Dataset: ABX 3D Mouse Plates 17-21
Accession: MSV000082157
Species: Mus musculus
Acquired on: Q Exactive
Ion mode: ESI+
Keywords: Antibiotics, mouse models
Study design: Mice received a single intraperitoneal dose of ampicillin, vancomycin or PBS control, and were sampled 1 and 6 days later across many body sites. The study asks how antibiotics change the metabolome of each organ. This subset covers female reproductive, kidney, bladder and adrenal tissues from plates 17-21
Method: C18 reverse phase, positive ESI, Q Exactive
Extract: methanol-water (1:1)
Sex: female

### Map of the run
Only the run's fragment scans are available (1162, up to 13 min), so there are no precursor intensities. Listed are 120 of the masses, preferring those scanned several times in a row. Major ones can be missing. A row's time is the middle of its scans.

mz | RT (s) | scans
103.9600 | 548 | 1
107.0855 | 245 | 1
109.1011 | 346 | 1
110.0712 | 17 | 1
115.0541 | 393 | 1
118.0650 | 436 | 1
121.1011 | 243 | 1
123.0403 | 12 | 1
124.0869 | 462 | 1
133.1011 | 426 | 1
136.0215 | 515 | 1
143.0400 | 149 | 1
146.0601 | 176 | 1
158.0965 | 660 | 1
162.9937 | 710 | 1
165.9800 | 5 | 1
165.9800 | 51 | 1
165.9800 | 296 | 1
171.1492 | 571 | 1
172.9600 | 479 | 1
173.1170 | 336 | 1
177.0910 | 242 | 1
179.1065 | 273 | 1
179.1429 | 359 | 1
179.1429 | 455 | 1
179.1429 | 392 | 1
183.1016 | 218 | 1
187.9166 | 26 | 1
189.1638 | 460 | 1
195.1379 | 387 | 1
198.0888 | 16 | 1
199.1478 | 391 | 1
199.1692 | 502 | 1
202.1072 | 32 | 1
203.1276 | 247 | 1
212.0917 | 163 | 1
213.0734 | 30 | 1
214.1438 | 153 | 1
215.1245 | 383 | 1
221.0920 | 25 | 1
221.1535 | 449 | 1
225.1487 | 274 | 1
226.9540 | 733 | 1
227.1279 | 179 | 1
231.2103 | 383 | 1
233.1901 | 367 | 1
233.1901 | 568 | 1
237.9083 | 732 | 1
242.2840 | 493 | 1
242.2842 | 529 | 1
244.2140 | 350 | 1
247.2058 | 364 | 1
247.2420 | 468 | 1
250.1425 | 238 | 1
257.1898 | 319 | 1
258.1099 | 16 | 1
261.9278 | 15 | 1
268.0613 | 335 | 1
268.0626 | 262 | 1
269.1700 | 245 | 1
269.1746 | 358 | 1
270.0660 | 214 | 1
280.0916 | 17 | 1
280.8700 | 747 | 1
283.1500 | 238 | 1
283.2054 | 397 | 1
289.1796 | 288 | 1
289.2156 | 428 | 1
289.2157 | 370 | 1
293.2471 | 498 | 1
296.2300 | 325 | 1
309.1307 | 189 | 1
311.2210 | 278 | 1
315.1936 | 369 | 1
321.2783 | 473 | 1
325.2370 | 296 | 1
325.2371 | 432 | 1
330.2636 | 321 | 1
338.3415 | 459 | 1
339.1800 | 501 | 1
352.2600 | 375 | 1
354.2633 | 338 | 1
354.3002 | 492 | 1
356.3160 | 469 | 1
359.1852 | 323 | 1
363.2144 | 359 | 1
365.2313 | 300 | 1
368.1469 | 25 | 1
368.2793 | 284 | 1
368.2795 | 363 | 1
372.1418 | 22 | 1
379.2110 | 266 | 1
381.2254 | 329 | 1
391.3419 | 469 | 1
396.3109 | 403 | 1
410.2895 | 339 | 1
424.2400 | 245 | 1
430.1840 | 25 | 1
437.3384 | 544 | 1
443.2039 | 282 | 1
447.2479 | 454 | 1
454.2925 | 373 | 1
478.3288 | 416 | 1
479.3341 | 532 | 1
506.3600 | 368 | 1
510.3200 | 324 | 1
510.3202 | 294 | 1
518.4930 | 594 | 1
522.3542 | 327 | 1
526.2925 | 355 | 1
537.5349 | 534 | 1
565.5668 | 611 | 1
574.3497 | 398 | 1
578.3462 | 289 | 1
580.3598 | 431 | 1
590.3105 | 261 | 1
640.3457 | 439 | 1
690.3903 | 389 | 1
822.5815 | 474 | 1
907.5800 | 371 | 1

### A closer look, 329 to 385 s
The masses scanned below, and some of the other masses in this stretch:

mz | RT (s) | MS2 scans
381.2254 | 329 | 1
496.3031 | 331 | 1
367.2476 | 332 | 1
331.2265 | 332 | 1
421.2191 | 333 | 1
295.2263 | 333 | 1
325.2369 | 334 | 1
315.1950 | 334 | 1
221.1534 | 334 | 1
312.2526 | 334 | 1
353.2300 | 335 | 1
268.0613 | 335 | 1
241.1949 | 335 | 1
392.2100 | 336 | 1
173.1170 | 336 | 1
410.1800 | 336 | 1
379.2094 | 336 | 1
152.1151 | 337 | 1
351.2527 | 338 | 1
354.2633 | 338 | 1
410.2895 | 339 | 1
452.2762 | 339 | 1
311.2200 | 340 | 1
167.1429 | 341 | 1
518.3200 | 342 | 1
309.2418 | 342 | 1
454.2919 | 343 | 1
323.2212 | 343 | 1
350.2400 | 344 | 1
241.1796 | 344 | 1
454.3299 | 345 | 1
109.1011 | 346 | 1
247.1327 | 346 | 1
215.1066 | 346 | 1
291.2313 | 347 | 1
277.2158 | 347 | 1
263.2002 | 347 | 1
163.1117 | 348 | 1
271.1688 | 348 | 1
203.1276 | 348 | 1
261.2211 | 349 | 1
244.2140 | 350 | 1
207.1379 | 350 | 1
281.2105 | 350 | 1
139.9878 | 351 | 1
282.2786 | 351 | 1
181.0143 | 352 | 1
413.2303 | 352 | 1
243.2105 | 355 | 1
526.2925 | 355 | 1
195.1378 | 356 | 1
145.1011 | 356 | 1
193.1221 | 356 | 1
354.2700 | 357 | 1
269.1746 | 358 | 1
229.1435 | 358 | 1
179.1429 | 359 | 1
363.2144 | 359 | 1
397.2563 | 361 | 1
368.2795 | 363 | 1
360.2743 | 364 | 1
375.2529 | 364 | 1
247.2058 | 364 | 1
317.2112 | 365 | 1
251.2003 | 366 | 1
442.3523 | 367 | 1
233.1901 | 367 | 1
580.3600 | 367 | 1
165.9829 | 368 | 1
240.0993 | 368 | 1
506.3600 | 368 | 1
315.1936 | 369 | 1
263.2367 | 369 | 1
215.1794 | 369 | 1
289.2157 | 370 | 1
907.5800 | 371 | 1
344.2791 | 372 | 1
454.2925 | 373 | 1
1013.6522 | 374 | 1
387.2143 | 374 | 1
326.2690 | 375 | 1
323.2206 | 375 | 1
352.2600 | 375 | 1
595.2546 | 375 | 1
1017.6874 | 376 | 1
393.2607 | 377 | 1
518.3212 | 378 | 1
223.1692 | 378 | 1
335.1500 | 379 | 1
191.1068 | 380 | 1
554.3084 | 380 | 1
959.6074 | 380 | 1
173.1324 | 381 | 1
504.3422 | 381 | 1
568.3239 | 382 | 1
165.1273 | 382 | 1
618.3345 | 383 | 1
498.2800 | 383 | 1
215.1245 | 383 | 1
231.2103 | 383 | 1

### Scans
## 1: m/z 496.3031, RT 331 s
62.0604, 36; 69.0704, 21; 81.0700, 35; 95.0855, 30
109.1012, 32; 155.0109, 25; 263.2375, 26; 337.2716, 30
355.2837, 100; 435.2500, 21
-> Tentatively CCCCCCCCC=CCCCCCCCC(=O)OCC(COP(=O)(O)OCCN)OO or a related isomer (C23H46NO8P, [M+H]+). Likely class: Glycerophospholipids.
Fragment ions:
62.0604 = C2H8NO+
69.0704 = C5H9+
81.0700 = C6H9+
95.0855 = C7H11+
109.1012 = C8H13+
155.0109 = C3H8O5P+
263.2375 = C18H31O+
355.2837 = C21H39O4+
435.2500 = C21H40O7P+ (C2H7NO lost)

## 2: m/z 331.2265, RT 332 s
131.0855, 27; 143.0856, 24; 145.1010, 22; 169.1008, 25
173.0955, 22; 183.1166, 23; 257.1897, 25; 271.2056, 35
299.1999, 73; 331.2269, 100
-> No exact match. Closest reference: Prostaglandin E2, CCCCCC(O)C=CC1C(O)CC(=O)C1CC=CCCCC(=O)O ([M+H-2H2O]+ 317.2111), shifted by +14.0157 (+CH2). That gives C21H31O3+. Treat the relationship as a lead only.
Fragment ions:
131.0855 = C10H11+
143.0856 = C11H11+
145.1010 = C11H13+
169.1008 = C13H13+
173.0955 = C12H13O+
183.1166 = C14H15+
257.1897 = C18H25O+ (C3H6O2 lost)
271.2056 = C19H27O+ (C2H4O2 lost)
299.1999 = C20H27O2+ (CH4O lost)
331.2269 = precursor

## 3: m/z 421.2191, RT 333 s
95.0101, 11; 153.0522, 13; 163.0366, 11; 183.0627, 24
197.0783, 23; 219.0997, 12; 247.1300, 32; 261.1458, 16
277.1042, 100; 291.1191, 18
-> Ion formula probably C21H34NaO7+.
Fragment ions:
95.0101 = C3H4NaO2+
153.0522 = C6H10NaO3+
163.0366 = C7H8NaO3+
183.0627 = C7H12NaO4+
197.0783 = C8H14NaO4+
219.0997 = C11H16NaO3+
247.1300 = C13H20NaO3+
261.1458 = C14H22NaO3+
277.1042 = C13H18NaO5+
291.1191 = C14H20NaO5+

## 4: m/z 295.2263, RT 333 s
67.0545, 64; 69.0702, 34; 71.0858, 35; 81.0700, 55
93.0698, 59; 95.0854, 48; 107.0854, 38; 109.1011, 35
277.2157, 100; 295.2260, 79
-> C18H31O3+; most likely C18H30O3 as [M+H]+. No structure assigned. Likely class: Fatty Acyls.
Fragment ions:
67.0545 = C5H7+
69.0702 = C5H9+
71.0858 = C5H11+
81.0700 = C6H9+
93.0698 = C7H9+
95.0854 = C7H11+
107.0854 = C8H11+
109.1011 = C8H13+
277.2157 = C18H29O2+ (H2O lost)
295.2260 = precursor

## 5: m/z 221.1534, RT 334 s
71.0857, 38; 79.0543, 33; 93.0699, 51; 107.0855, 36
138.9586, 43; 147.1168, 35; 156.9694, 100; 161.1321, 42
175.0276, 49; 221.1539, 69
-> Ion formula C14H21O2+; adduct and structure open.
Fragment ions:
71.0857 = C5H11+
79.0543 = C6H7+
93.0699 = C7H9+
107.0855 = C8H11+
147.1168 = C11H15+ (C3H6O2 lost)
161.1321 = C12H17+ (C2H4O2 lost)
221.1539 = precursor

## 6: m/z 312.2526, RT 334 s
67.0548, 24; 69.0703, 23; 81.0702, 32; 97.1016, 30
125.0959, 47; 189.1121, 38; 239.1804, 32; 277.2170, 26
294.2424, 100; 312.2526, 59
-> Elutes with scan 4, and the two masses fit one molecule, C18H30O3, as [M+H]+ there and [M+NH4]+ here. That would make the ion C18H34NO3+.
Fragment ions:
67.0548 = C5H7+
69.0703 = C5H9+
81.0702 = C6H9+
97.1016 = C7H13+
125.0959 = C8H13O+
277.2170 = C18H29O2+ (H2O + NH3 lost)
294.2424 = C18H32NO2+ (H2O lost)
312.2526 = precursor

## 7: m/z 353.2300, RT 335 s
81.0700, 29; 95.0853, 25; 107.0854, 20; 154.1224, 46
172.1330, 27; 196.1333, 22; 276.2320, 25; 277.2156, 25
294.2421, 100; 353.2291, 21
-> Ion formula C18H34NaO5+; adduct and structure open.
Fragment ions:
81.0700 = C6H9+
95.0853 = C7H11+
107.0854 = C8H11+
277.2156 = C18H29O2+
353.2291 = precursor

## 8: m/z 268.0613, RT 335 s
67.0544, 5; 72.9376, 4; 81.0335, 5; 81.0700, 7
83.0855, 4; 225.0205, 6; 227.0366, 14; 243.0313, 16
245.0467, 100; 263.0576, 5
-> Probably not a sample metabolite as such: iron adduct ion, FeC11H18NO3+.

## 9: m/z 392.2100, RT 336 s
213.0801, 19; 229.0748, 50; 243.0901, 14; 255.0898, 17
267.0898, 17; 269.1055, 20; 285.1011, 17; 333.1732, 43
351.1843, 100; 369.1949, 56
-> Probably not a sample metabolite as such: iron adduct ion, FeC18H37N2O2Na+.

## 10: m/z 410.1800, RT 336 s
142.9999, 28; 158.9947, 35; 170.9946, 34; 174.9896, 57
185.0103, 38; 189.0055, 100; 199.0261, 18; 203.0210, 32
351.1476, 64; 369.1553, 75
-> Formula: undetermined. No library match.

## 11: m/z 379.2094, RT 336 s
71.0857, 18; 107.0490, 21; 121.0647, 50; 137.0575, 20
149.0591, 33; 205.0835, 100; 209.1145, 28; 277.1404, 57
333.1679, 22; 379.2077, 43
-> C19H32NaO6+; most likely C19H32O6 as [M+Na]+. No structure assigned. This scan alone may not settle the call.
Fragment ions:
71.0857 = C5H11+
107.0490 = C7H7O+
121.0647 = C8H9O+
137.0575 = C6H10NaO2+
149.0591 = C9H9O2+
205.0835 = C10H14NaO3+
209.1145 = C10H18NaO3+
277.1404 = C14H22NaO4+
333.1679 = C17H26NaO5+ (C2H6O lost)
379.2077 = precursor

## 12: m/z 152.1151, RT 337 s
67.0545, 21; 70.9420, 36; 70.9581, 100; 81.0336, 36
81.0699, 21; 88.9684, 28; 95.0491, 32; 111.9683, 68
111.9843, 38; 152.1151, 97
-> Ion formula probably C10H15O+. What was isolated is the M+1 isotope of that ion.

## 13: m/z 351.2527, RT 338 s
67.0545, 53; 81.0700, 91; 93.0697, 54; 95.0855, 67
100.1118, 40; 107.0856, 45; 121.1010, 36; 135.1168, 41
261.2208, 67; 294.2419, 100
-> Ion formula C21H35O4+; adduct and structure open.
Fragment ions:
67.0545 = C5H7+
81.0700 = C6H9+
93.0697 = C7H9+
95.0855 = C7H11+
107.0856 = C8H11+
121.1010 = C9H13+
135.1168 = C10H15+
261.2208 = C18H29O+ (C3H6O3 lost)

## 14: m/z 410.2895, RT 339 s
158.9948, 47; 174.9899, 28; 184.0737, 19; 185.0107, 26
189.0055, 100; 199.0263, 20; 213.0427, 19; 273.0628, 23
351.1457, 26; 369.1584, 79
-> Ion formula probably C23H40NO5+. This scan alone may not settle the call.

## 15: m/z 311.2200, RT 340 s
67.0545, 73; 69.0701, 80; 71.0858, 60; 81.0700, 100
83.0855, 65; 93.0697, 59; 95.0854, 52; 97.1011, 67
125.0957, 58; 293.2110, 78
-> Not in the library, but it fragments like FA 18:2;O offset by +13.9793 = +O -H2. That gives C18H30O4 ([M+H]+). Suggests CH2 oxidized to a carbonyl. The formula is firmer than the structure.
Fragment ions:
67.0545 = C5H7+
69.0701 = C5H9+
71.0858 = C5H11+
81.0700 = C6H9+
83.0855 = C6H11+
93.0697 = C7H9+
95.0854 = C7H11+
97.1011 = C7H13+
125.0957 = C8H13O+
293.2110 = C18H29O3+ (H2O lost)

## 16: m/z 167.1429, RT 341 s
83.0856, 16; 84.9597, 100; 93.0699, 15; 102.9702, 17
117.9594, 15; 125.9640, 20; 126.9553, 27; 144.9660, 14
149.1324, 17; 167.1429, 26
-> Ion formula C11H19O+; adduct and structure open. Some main peaks are unassigned, so the spectrum may be mixed.

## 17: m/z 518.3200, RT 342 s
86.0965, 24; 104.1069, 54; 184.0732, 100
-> Formula candidates: C24H50NNaO7P+ 0.50. Top candidate: [M+Na]+ of C24H50NO7P. If C24H50NNaO7P+: fragment formulas: 104.1069 C5H14NO+, 86.0965 C5H12N+. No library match.

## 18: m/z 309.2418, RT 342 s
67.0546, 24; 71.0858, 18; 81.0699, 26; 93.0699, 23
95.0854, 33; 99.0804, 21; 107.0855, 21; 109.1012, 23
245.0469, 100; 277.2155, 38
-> Ion formula probably C19H33O3+.
Fragment ions:
67.0546 = C5H7+
71.0858 = C5H11+
81.0699 = C6H9+
93.0699 = C7H9+
95.0854 = C7H11+
99.0804 = C6H11O+
107.0855 = C8H11+
109.1012 = C8H13+
277.2155 = C18H29O2+ (CH4O lost)

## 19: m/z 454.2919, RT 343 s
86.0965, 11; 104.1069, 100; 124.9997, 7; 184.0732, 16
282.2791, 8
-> C21H45NO7P+; most likely C21H44NO7P as [M+H]+. No structure assigned. Likely class: Glycerophospholipids.
Fragment ions:
86.0965 = C5H12N+
104.1069 = C5H14NO+
124.9997 = C2H6O4P+
184.0732 = C5H15NO4P+
282.2791 = C18H36NO+

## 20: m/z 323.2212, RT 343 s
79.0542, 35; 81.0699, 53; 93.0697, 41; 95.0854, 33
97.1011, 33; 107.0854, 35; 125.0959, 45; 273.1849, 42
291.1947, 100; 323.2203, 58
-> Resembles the [M+H-H2O]+ spectrum of FA 18:3;O2 (m/z 293.2111); the precursor differs by +CH2O. That gives C19H31O4+. The link is tentative.
Fragment ions:
79.0542 = C6H7+
81.0699 = C6H9+
93.0697 = C7H9+
95.0854 = C7H11+
97.1011 = C7H13+
107.0854 = C8H11+
125.0959 = C8H13O+
323.2203 = precursor

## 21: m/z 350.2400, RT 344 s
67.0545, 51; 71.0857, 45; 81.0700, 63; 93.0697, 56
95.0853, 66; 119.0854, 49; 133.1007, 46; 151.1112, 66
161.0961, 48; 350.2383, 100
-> Ion formula probably C21H33O4+. What was isolated is the M+1 isotope of that ion.

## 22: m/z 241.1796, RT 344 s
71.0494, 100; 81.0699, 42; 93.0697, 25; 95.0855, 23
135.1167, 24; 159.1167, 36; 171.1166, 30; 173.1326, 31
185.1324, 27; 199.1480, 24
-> Ion formula probably C14H25O3+.
Fragment ions:
71.0494 = C4H7O+
81.0699 = C6H9+
93.0697 = C7H9+
95.0855 = C7H11+
135.1167 = C10H15+
159.1167 = C12H15+
171.1166 = C13H15+
173.1326 = C13H17+

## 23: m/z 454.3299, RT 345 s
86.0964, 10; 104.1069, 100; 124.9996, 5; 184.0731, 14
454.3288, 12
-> Likely the lipid LPC O-14:0 (C22H48NO6P, [M+H]+).
Fragment ions:
86.0964 = C5H12N+
104.1069 = C5H14NO+
124.9996 = C2H6O4P+
184.0731 = C5H15NO4P+
454.3288 = precursor

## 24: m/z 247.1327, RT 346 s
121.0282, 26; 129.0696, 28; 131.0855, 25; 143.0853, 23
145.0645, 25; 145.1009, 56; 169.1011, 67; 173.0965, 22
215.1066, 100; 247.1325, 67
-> Ion formula C15H19O3+; adduct and structure open.
Fragment ions:
121.0282 = C7H5O2+
129.0696 = C10H9+
131.0855 = C10H11+
143.0853 = C11H11+
145.0645 = C10H9O+
145.1009 = C11H13+
169.1011 = C13H13+ (C2H6O3 lost)
173.0965 = C12H13O+ (C3H6O2 lost)
215.1066 = C14H15O2+ (CH4O lost)
247.1325 = precursor

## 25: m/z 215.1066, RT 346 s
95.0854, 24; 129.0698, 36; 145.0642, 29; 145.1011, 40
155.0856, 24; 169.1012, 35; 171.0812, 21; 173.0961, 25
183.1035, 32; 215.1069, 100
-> Ion formula C14H15O2+; adduct and structure open.
Fragment ions:
95.0854 = C7H11+
129.0698 = C10H9+ (C4H6O2 lost)
145.0642 = C10H9O+ (C4H6O lost)
145.1011 = C11H13+ (C3H2O2 lost)
155.0856 = C12H11+ (C2H4O2 lost)
169.1012 = C13H13+ (CH2O2 lost)
171.0812 = C12H11O+ (C2H4O lost)
173.0961 = C12H13O+ (C2H2O lost)
215.1069 = precursor

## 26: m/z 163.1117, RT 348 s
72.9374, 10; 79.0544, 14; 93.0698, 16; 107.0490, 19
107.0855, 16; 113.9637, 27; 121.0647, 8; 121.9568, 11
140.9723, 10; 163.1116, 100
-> Ion formula C11H15O+; adduct and structure open.
Fragment ions:
79.0544 = C6H7+ (C5H8O lost)
93.0698 = C7H9+ (C4H6O lost)
107.0490 = C7H7O+ (C4H8 lost)
107.0855 = C8H11+ (C3H4O lost)
121.0647 = C8H9O+ (C3H6 lost)
163.1116 = precursor

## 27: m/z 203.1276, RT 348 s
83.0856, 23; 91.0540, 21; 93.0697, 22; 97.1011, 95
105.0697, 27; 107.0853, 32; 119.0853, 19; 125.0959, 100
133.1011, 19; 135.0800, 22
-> C10H19O4+; most likely C10H18O4 as [M+H]+. No structure assigned.
Ranked candidates for C10H18O4 [M+H]+:
COC(=O)CCCCCCCC(=O)O, p=0.30
Sebacic acid, O=C(O)CCCCCCCCC(=O)O, p=0.15
other, p=0.55
Fragment ions:
83.0856 = C6H11+
91.0540 = C7H7+
93.0697 = C7H9+
97.1011 = C7H13+
105.0697 = C8H9+
107.0853 = C8H11+
119.0853 = C9H11+
125.0959 = C8H13O+ (C2H6O3 lost)
135.0800 = C9H11O+

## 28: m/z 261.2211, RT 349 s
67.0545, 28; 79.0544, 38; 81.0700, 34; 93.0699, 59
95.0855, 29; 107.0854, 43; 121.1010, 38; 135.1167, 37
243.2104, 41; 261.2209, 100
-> Tentatively the lipid FA 18:3 (C18H30O2, [M+H-H2O]+).
Fragment ions:
67.0545 = C5H7+
79.0544 = C6H7+
81.0700 = C6H9+
93.0699 = C7H9+
95.0855 = C7H11+
107.0854 = C8H11+
121.1010 = C9H13+
135.1167 = C10H15+
243.2104 = C18H27+ (H2O lost)
261.2209 = precursor

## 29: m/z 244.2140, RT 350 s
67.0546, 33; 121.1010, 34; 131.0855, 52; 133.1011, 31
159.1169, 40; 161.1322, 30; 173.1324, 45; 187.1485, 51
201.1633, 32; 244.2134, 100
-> Ion formula probably C18H27+. What was isolated is the M+1 isotope of that ion.

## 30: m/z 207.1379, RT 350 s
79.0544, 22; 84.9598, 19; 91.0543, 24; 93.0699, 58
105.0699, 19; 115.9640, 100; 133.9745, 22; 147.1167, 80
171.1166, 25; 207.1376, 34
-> Ion formula probably C13H19O2+.
Fragment ions:
79.0544 = C6H7+
91.0543 = C7H7+
93.0699 = C7H9+
105.0699 = C8H9+
147.1167 = C11H15+ (C2H4O2 lost)
171.1166 = C13H15+ (2 H2O lost)
207.1376 = precursor

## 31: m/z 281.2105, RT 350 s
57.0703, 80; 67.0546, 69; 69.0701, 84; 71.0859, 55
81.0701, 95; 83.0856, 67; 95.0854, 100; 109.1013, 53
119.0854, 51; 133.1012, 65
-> Ion formula probably C17H29O3+. This ion alone may not settle the call.
Fragment ions:
57.0703 = C4H9+
67.0546 = C5H7+
69.0701 = C5H9+
71.0859 = C5H11+
81.0701 = C6H9+
83.0856 = C6H11+
95.0854 = C7H11+
109.1013 = C8H13+
119.0854 = C9H11+
133.1012 = C10H13+

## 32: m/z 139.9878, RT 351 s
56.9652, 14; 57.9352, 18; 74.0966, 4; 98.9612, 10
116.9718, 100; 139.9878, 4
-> Reads as inorganic or metal-containing ion.

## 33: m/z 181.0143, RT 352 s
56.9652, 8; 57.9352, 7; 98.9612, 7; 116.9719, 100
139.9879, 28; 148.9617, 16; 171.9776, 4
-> Reads as inorganic or metal-containing ion.

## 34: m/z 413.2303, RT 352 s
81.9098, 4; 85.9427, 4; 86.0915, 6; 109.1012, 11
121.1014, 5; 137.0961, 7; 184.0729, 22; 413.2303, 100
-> Low-mass fragments fit 137.0961 C9H13O+, 121.1014 C9H13+, 109.1012 C8H13+. Formula candidates: C25H33O5+ 0.16. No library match.

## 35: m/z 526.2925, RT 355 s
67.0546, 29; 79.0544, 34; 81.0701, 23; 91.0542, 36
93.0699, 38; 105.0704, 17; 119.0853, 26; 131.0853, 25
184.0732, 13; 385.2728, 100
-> Ion formula C27H45NO7P+; adduct and structure open. Likely class: Glycerophospholipids.
Fragment ions:
67.0546 = C5H7+
79.0544 = C6H7+
81.0701 = C6H9+
91.0542 = C7H7+
93.0699 = C7H9+
105.0704 = C8H9+
119.0853 = C9H11+
131.0853 = C10H11+
184.0732 = C5H15NO4P+
385.2728 = C25H37O3+

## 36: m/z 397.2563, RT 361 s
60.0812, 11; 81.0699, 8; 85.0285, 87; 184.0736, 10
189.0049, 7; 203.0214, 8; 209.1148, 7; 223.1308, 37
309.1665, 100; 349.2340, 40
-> Low-mass fragments fit 85.0285 C4H5O2+, 81.0699 C6H9+, 60.0812 C3H10N+. Possible markers: 85.0285 (the acylcarnitine marker). Formula: undetermined. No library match.

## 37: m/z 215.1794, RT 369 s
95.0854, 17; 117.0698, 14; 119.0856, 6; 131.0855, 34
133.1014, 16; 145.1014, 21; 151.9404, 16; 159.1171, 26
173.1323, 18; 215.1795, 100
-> Ion formula C16H23+; adduct and structure open.
Fragment ions:
95.0854 = C7H11+
117.0698 = C9H9+ (C7H14 lost)
119.0856 = C9H11+ (C7H12 lost)
131.0855 = C10H11+ (C6H12 lost)
133.1014 = C10H13+ (C6H10 lost)
145.1014 = C11H13+ (C5H10 lost)
159.1171 = C12H15+ (C4H8 lost)
173.1323 = C13H17+ (C3H6 lost)
215.1795 = precursor

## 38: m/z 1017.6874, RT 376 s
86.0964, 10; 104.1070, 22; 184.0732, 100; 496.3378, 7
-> Low-mass fragments fit 104.1070 C5H14NO+, 86.0964 C5H12N+. Possible markers: 104.1070 (choline). Formula: undetermined. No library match.

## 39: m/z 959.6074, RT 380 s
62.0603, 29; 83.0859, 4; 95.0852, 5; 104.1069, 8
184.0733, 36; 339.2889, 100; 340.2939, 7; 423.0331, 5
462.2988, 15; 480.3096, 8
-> Ion formula C46H93N2O14P2+; adduct and structure open.
Fragment ions:
62.0603 = C2H8NO+
83.0859 = C6H11+
95.0852 = C7H11+
104.1069 = C5H14NO+
184.0733 = C5H15NO4P+
339.2889 = C21H39O3+

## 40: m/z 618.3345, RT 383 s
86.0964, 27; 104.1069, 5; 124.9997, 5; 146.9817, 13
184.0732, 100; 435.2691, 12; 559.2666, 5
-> Ion formula C28H54NNaO10P+; adduct and structure open. Likely class: Glycerophospholipids.
Fragment ions:
86.0964 = C5H12N+
104.1069 = C5H14NO+
146.9817 = C2H5NaO4P+

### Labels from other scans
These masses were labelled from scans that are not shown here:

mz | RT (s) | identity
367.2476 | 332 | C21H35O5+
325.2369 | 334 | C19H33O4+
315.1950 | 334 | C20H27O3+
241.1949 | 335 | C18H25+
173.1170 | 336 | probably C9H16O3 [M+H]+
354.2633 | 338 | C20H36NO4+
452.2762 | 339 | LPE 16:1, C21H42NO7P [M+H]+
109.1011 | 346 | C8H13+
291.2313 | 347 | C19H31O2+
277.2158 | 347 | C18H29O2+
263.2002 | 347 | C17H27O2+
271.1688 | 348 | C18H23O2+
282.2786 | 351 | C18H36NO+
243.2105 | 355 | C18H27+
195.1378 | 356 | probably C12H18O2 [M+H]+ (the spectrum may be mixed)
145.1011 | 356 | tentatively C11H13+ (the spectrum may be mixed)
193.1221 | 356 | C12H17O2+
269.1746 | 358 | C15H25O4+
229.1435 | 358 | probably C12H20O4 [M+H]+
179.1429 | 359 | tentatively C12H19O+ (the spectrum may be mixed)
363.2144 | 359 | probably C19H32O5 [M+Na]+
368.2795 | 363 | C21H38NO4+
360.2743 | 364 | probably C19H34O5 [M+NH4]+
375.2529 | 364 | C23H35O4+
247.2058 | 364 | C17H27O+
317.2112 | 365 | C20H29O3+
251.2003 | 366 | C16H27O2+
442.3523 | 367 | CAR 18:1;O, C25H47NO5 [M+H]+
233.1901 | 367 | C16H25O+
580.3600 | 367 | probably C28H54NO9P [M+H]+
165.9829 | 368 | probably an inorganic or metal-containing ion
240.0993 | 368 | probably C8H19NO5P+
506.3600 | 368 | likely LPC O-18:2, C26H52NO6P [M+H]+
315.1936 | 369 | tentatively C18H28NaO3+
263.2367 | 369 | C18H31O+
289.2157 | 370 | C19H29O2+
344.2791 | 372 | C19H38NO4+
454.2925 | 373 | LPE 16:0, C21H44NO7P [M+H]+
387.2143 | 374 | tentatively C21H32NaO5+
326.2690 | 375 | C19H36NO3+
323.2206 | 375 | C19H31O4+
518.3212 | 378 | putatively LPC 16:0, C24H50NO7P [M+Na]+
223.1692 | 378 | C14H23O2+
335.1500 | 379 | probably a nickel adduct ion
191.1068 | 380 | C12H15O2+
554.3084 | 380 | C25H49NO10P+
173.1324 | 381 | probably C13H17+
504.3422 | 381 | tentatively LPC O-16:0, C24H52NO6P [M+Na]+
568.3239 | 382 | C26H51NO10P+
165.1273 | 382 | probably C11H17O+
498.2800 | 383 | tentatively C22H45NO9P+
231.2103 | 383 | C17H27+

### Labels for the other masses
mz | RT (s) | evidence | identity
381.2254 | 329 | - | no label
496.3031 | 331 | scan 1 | tentatively CCCCCCCCC=CCCCCCCCC(=O)OCC(COP(=O)(O)OCCN)OO or an isomer, C23H46NO8P [M+H]+
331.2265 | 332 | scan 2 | C21H31O3+
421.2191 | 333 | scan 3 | tentatively C21H34NaO7+
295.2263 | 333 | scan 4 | probably C18H30O3 [M+H]+
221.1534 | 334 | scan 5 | C14H21O2+
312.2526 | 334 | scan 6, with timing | probably [M+NH4]+ of the molecule that gives 295.2263 (C18H30O3)
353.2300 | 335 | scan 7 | C18H34NaO5+
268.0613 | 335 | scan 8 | probably an iron adduct ion
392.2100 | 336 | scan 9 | probably an iron adduct ion
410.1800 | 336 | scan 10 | no label
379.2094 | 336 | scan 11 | probably C19H32O6 [M+Na]+
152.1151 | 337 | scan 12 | perhaps an isotope peak of C10H15O+
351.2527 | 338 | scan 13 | C21H35O4+
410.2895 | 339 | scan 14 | tentatively C23H40NO5+
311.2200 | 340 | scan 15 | probably C18H30O4 [M+H]+
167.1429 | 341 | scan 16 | probably C11H19O+ (the spectrum may be mixed)
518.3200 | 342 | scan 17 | no label
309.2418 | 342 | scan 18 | tentatively C19H33O3+
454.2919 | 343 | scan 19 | probably C21H44NO7P [M+H]+
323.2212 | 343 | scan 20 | C19H31O4+
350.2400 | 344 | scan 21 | perhaps an isotope peak of C21H33O4+
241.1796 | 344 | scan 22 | tentatively C14H25O3+
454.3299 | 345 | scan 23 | likely LPC O-14:0, C22H48NO6P [M+H]+
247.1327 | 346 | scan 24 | C15H19O3+
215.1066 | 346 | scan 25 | C14H15O2+
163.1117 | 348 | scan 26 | C11H15O+
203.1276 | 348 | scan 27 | probably C10H18O4 [M+H]+
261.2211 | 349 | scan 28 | tentatively FA 18:3, C18H30O2 [M+H-H2O]+
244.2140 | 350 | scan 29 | perhaps an isotope peak of C18H27+
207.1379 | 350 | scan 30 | tentatively C13H19O2+
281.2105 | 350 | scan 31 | tentatively C17H29O3+
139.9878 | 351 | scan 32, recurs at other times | probably an inorganic or metal-containing ion (perhaps background, or a peak's tail)
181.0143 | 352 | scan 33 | probably an inorganic or metal-containing ion
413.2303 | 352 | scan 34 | no label
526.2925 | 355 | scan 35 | C27H45NO7P+
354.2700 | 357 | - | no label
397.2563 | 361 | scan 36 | no label
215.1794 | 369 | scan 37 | C16H23+
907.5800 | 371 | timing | probably [2M+H]+ of the molecule that gives 454.2925 (LPE 16:0)
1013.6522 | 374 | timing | probably [2M+Na]+ of the molecule that gives 518.3212 (putatively LPC 16:0)
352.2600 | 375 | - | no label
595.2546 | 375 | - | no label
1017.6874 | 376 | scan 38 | no label
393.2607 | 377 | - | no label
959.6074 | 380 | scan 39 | C46H93N2O14P2+
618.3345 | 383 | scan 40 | C28H54NNaO10P+
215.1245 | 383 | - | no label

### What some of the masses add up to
- At 333 s, 2 masses probably come from one molecule, C18H30O3: 295.2263 [M+H]+ and 312.2526 [M+NH4]+.
- At 373 s, 2 masses probably come from one molecule, LPE 16:0 (C21H44NO7P): 454.2925 [M+H]+ and 907.5800 [2M+H]+.
- At 378 s, 2 masses probably come from one molecule, putatively LPC 16:0 (C24H50NO7P): 518.3212 [M+Na]+ and 1013.6522 [2M+Na]+.